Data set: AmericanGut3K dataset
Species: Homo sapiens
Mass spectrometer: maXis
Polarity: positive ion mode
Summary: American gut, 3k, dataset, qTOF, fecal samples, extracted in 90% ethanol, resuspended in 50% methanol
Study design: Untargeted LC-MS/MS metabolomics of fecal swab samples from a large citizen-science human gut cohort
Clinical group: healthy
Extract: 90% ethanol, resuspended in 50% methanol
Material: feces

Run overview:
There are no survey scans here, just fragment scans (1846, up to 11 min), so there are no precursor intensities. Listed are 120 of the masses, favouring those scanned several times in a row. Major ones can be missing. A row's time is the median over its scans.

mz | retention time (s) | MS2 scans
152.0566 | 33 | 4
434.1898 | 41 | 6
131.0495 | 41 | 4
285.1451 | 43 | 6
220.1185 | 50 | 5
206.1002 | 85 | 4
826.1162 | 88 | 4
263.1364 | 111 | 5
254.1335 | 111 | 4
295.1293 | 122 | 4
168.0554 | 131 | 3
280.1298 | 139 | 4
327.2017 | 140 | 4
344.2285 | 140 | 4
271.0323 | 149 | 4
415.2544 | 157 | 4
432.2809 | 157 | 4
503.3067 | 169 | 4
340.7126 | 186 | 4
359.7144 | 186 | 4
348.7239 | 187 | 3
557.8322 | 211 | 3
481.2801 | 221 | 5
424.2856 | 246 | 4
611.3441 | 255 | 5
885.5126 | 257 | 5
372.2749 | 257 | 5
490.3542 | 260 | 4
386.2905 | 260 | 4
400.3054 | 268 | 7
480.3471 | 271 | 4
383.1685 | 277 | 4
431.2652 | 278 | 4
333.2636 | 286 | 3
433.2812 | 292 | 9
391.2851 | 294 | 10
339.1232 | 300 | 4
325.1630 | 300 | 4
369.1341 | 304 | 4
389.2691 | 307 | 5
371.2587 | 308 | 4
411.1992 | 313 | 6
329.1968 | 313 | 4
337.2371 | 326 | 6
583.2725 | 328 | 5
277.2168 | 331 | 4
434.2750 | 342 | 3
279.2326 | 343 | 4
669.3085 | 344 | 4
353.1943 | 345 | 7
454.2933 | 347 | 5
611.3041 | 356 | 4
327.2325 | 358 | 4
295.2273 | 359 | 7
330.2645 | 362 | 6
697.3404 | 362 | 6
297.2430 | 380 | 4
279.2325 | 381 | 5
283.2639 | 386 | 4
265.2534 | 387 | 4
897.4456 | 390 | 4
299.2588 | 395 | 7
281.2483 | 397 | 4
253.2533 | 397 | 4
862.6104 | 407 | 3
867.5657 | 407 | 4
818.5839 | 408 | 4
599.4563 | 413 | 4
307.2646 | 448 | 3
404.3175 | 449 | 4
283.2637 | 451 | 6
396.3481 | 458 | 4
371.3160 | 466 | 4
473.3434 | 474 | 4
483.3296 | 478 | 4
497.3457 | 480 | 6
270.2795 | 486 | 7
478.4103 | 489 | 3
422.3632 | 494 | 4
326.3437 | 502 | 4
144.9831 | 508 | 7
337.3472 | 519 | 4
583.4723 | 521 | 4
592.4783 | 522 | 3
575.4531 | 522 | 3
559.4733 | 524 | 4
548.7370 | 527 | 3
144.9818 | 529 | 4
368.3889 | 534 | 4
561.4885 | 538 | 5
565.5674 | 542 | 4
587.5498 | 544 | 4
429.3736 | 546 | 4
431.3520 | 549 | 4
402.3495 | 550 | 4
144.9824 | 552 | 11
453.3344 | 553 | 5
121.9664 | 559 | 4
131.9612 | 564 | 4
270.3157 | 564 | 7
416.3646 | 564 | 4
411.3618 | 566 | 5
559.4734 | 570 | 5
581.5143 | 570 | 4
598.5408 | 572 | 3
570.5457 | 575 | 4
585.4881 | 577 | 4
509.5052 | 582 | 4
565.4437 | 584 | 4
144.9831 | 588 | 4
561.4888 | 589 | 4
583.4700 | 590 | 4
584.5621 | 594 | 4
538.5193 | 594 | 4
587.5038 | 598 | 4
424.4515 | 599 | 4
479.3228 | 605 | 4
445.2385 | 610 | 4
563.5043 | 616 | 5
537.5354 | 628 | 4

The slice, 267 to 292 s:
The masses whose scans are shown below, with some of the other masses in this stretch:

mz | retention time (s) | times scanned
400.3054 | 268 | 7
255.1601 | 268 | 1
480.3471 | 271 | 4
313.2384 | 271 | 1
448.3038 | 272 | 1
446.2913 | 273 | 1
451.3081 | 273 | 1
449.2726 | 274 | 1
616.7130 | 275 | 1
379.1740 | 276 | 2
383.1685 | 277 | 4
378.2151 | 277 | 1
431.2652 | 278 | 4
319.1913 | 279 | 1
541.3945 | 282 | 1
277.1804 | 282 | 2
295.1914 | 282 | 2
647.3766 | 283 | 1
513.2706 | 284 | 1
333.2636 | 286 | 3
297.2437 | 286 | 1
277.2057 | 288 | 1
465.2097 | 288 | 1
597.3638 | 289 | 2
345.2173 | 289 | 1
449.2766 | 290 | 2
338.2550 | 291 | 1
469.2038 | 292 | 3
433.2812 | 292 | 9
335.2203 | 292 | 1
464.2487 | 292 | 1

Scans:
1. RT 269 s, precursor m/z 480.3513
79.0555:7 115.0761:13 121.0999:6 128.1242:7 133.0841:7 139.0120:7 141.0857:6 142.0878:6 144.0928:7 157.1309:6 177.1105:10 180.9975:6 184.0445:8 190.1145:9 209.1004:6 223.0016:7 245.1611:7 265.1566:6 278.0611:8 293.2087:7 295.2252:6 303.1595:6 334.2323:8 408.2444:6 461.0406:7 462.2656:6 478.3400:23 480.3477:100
Fragments with one fitting formula: 142.0878 C7H12NO2+, 115.0761 C6H11O2+, 79.0555 C6H7+. Formula: undetermined. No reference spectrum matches.

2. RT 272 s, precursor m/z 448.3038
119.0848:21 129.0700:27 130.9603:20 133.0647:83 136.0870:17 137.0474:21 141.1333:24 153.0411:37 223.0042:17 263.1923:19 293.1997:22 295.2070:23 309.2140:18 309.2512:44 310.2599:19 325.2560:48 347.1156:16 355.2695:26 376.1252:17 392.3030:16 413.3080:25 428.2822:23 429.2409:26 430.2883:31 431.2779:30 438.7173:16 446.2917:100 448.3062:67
Tentative composition C26H42NO5+. A better scan would help confirm this.

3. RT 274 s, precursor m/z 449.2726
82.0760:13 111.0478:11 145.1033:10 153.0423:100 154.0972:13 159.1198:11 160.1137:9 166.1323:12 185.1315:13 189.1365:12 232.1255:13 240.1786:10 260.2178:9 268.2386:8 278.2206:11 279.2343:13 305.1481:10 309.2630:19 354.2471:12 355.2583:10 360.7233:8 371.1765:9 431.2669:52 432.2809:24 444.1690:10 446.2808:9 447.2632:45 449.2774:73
Fragments with one fitting formula: 160.1137 C11H14N+. Formula: undetermined. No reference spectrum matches.

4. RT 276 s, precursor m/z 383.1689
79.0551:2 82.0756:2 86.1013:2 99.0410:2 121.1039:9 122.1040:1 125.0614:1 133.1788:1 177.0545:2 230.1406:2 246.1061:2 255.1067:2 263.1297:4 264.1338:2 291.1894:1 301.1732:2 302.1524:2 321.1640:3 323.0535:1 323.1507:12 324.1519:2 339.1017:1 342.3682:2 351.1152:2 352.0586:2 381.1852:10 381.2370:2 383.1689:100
Tentative composition C17H28NaO8+. A better scan would help confirm this.

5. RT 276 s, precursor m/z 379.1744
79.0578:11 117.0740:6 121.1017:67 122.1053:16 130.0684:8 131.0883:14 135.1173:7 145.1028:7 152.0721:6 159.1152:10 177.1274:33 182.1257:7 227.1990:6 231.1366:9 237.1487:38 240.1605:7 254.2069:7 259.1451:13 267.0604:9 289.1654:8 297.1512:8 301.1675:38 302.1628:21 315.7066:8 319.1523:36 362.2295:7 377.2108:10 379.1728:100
Fragments with one fitting formula: 152.0721 C8H10NO2+, 135.1173 C10H15+, 121.1017 C9H13+. Formula: undetermined. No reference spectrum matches.

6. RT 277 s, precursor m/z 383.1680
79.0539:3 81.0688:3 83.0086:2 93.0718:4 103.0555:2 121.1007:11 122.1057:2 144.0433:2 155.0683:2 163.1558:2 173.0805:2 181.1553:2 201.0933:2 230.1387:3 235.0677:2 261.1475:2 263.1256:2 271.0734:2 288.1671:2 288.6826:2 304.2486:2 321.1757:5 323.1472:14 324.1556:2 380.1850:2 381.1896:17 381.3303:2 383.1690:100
Tentative composition C17H28NaO8+.

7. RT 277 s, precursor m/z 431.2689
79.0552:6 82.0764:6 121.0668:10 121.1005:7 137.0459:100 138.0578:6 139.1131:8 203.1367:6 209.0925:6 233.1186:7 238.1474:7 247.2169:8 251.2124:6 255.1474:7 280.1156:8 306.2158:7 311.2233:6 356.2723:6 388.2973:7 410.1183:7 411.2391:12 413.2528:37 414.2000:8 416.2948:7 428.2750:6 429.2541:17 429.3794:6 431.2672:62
Fragments with one fitting formula: 139.1131 C9H15O+, 79.0552 C6H7+. Formula: undetermined. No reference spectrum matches.

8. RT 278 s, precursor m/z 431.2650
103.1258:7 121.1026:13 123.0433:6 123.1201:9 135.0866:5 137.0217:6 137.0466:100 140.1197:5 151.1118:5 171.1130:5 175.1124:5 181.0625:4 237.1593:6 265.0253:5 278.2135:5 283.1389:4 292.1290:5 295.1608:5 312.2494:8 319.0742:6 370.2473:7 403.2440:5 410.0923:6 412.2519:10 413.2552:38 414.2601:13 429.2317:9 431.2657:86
Neutral losses: H2O to 413.2552. Fragments with one fitting formula: 121.1026 C9H13+. Formula: undetermined. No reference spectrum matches.

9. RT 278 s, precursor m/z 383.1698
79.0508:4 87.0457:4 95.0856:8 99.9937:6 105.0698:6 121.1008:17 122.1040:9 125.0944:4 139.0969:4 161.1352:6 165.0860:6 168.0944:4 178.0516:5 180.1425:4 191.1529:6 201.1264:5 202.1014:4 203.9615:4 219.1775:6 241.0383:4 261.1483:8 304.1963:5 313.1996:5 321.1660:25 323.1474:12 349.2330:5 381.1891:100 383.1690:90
Tentative composition C17H28NaO8+. A better scan would help confirm this.

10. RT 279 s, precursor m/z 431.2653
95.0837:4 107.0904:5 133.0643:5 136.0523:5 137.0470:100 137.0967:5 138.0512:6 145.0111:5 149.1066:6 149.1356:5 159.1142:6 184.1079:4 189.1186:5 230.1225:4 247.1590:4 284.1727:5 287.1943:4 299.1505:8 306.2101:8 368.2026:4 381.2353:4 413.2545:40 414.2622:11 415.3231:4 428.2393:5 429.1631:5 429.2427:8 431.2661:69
Neutral losses: H2O to 413.2545. Formula candidates: C23H35N4O4+ 0.30. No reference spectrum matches.

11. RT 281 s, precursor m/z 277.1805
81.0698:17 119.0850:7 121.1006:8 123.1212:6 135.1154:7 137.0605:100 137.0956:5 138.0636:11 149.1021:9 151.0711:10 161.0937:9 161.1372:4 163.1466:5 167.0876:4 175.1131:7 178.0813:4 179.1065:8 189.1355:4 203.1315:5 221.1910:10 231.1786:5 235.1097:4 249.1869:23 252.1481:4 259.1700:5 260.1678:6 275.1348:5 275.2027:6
Neutral losses: CO to 249.1869. Formula candidates: C17H25O3+ 0.89. Assuming C17H25O3+: peaks explained: 259.1700 C17H23O2+, 249.1869 C16H25O2+, 221.1910 C15H25O+, 175.1131 C12H15O+, 137.0605 C8H9O2+, 81.0698 C6H9+. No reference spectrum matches.

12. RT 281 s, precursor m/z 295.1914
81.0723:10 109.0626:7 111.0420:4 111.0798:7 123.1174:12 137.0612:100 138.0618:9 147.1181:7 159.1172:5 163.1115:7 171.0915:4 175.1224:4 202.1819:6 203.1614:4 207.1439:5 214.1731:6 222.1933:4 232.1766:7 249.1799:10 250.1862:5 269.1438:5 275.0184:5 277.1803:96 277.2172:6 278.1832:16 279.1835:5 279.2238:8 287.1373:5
Tentative composition C17H27O4+. This ion alone may not settle the call. (p = 0.84).
Annotated peaks: 277.1803 C17H25O3+ (H2O lost); 163.1115 C11H15O+; 159.1172 C12H15+; 147.1181 C11H15+; 137.0612 C8H9O2+; 123.1174 C9H15+

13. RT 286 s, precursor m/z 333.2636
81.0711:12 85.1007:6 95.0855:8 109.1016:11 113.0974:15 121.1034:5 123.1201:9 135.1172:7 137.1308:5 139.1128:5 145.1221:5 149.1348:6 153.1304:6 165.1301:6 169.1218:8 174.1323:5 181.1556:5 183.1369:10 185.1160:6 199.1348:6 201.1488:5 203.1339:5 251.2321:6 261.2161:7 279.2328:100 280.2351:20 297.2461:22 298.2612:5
Ion C18H37O5+, likely [M+H]+ of C18H36O5; structure open. A better scan would help confirm this. (p = 0.76).
Annotated peaks: 279.2328 C18H31O2+ (3 H2O lost); 201.1488 C11H21O3+; 145.1221 C8H17O2+; 139.1128 C9H15O+; 135.1172 C10H15+; 113.0974 C7H13O+; 109.1016 C8H13+; 95.0855 C7H11+; 85.1007 C6H13+; 81.0711 C6H9+

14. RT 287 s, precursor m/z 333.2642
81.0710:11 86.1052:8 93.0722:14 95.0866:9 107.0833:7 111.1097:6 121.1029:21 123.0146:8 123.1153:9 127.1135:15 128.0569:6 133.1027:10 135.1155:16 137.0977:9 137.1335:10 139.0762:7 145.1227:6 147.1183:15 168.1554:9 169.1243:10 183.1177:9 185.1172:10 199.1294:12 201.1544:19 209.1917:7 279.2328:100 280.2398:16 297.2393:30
Ion C18H37O5+, likely [M+H]+ of C18H36O5; structure open. (p = 0.79). Likely class: Fatty Acyls.
Annotated peaks: 279.2328 C18H31O2+ (3 H2O lost); 147.1183 C11H15+; 145.1227 C8H17O2+; 139.0762 C8H11O2+; 137.1335 C10H17+; 137.0977 C9H13O+; 133.1027 C10H13+; 95.0866 C7H11+; 81.0710 C6H9+

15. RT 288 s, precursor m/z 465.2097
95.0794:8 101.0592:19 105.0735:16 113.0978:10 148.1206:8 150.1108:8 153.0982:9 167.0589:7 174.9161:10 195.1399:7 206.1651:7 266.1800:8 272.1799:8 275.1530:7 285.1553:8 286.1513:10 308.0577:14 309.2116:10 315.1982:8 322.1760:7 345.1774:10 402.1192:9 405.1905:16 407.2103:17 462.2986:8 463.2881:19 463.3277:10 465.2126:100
Tentative composition C22H34NaO9+. A better scan would help confirm this.

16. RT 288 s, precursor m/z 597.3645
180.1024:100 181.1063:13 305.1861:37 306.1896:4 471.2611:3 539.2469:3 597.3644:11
[M+H]+ of C33H48N4O6, probably Stercobilinogen, CCC1C(=O)NC(Cc2[nH]c(Cc3[nH]c(CC4NC(=O)C(C)C4CC)c(C)c3CCC(=O)O)c(CCC(=O)O)c2C)C1C. (p = 0.70). Likely class: Tetrapyrroles and derivatives.
Annotated peaks: 597.3644 C33H49N4O6+ (precursor); 305.1861 C17H25N2O3+; 180.1024 C10H14NO2+
Possible structures for C33H48N4O6 [M+H]+ (probability): Stercobilinogen, CCC1C(=O)NC(Cc2[nH]c(Cc3[nH]c(CC4NC(=O)C(C)C4CC)c(C)c3CCC(=O)O)c(CCC(=O)O)c2C)C1C (0.70); something else (0.30)

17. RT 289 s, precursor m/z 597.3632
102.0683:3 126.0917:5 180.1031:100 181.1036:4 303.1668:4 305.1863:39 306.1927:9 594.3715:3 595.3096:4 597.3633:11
Tentatively Stercobilinogen, CCC1C(=O)NC(Cc2[nH]c(Cc3[nH]c(CC4NC(=O)C(C)C4CC)c(C)c3CCC(=O)O)c(CCC(=O)O)c2C)C1C (C33H48N4O6, [M+H]+). (p = 0.70). Likely class: Tetrapyrroles and derivatives.
Annotated peaks: 597.3633 C33H49N4O6+ (precursor); 306.1927 C14H28NO6+; 305.1863 C17H25N2O3+; 180.1031 C10H14NO2+; 126.0917 C7H12NO+
Possible structures for C33H48N4O6 [M+H]+ (probability): Stercobilinogen, CCC1C(=O)NC(Cc2[nH]c(Cc3[nH]c(CC4NC(=O)C(C)C4CC)c(C)c3CCC(=O)O)c(CCC(=O)O)c2C)C1C (0.70); something else (0.30)

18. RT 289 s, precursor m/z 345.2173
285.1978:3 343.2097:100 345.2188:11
Tentative composition C20H29N2O3+. A better scan would help confirm this. Some main peaks are unassigned, so the spectrum may be mixed.

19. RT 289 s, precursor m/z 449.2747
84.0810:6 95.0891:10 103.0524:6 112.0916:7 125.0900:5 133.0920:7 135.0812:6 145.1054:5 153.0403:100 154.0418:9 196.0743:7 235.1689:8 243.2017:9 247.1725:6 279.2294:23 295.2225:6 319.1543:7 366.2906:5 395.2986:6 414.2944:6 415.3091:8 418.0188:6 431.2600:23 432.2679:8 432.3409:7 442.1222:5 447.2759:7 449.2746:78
Fragments with one fitting formula: 135.0812 C9H11O+, 84.0810 C5H10N+. Formula: undetermined. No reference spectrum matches.

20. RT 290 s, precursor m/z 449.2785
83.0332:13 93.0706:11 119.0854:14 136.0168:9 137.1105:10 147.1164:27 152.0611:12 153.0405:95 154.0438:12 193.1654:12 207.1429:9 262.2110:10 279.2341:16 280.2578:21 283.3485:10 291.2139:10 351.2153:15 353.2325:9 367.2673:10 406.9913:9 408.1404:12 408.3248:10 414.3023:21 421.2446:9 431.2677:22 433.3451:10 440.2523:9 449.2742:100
Neutral losses: H2O to 431.2677. Fragments with one fitting formula: 119.0854 C9H11+, 93.0706 C7H9+. Formula: undetermined. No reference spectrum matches.

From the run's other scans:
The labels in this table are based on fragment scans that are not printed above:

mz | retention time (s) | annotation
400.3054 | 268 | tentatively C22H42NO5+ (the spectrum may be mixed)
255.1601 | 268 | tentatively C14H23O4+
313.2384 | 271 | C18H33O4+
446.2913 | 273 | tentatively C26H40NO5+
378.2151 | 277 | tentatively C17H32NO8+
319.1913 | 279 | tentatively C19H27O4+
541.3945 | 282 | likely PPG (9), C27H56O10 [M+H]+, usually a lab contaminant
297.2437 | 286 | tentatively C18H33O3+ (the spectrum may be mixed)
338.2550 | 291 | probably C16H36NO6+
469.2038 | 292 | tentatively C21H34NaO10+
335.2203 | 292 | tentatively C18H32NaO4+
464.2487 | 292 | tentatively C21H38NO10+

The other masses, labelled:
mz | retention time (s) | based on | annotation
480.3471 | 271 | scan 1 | unlabelled
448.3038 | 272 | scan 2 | tentatively C26H42NO5+
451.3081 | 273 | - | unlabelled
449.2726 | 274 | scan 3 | unlabelled
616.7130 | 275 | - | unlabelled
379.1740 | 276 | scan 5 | unlabelled
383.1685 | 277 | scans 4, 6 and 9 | tentatively C17H28NaO8+
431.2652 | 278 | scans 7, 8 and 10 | unlabelled
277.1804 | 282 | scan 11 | unlabelled
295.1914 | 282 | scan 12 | tentatively C17H27O4+
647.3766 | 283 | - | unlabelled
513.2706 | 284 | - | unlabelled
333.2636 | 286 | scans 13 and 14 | probably C18H36O5 [M+H]+
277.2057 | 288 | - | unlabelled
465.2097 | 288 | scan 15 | tentatively C22H34NaO9+
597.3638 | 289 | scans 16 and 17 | likely Stercobilinogen, C33H48N4O6 [M+H]+
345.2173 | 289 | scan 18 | tentatively C20H29N2O3+ (the spectrum may be mixed)
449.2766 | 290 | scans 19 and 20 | unlabelled
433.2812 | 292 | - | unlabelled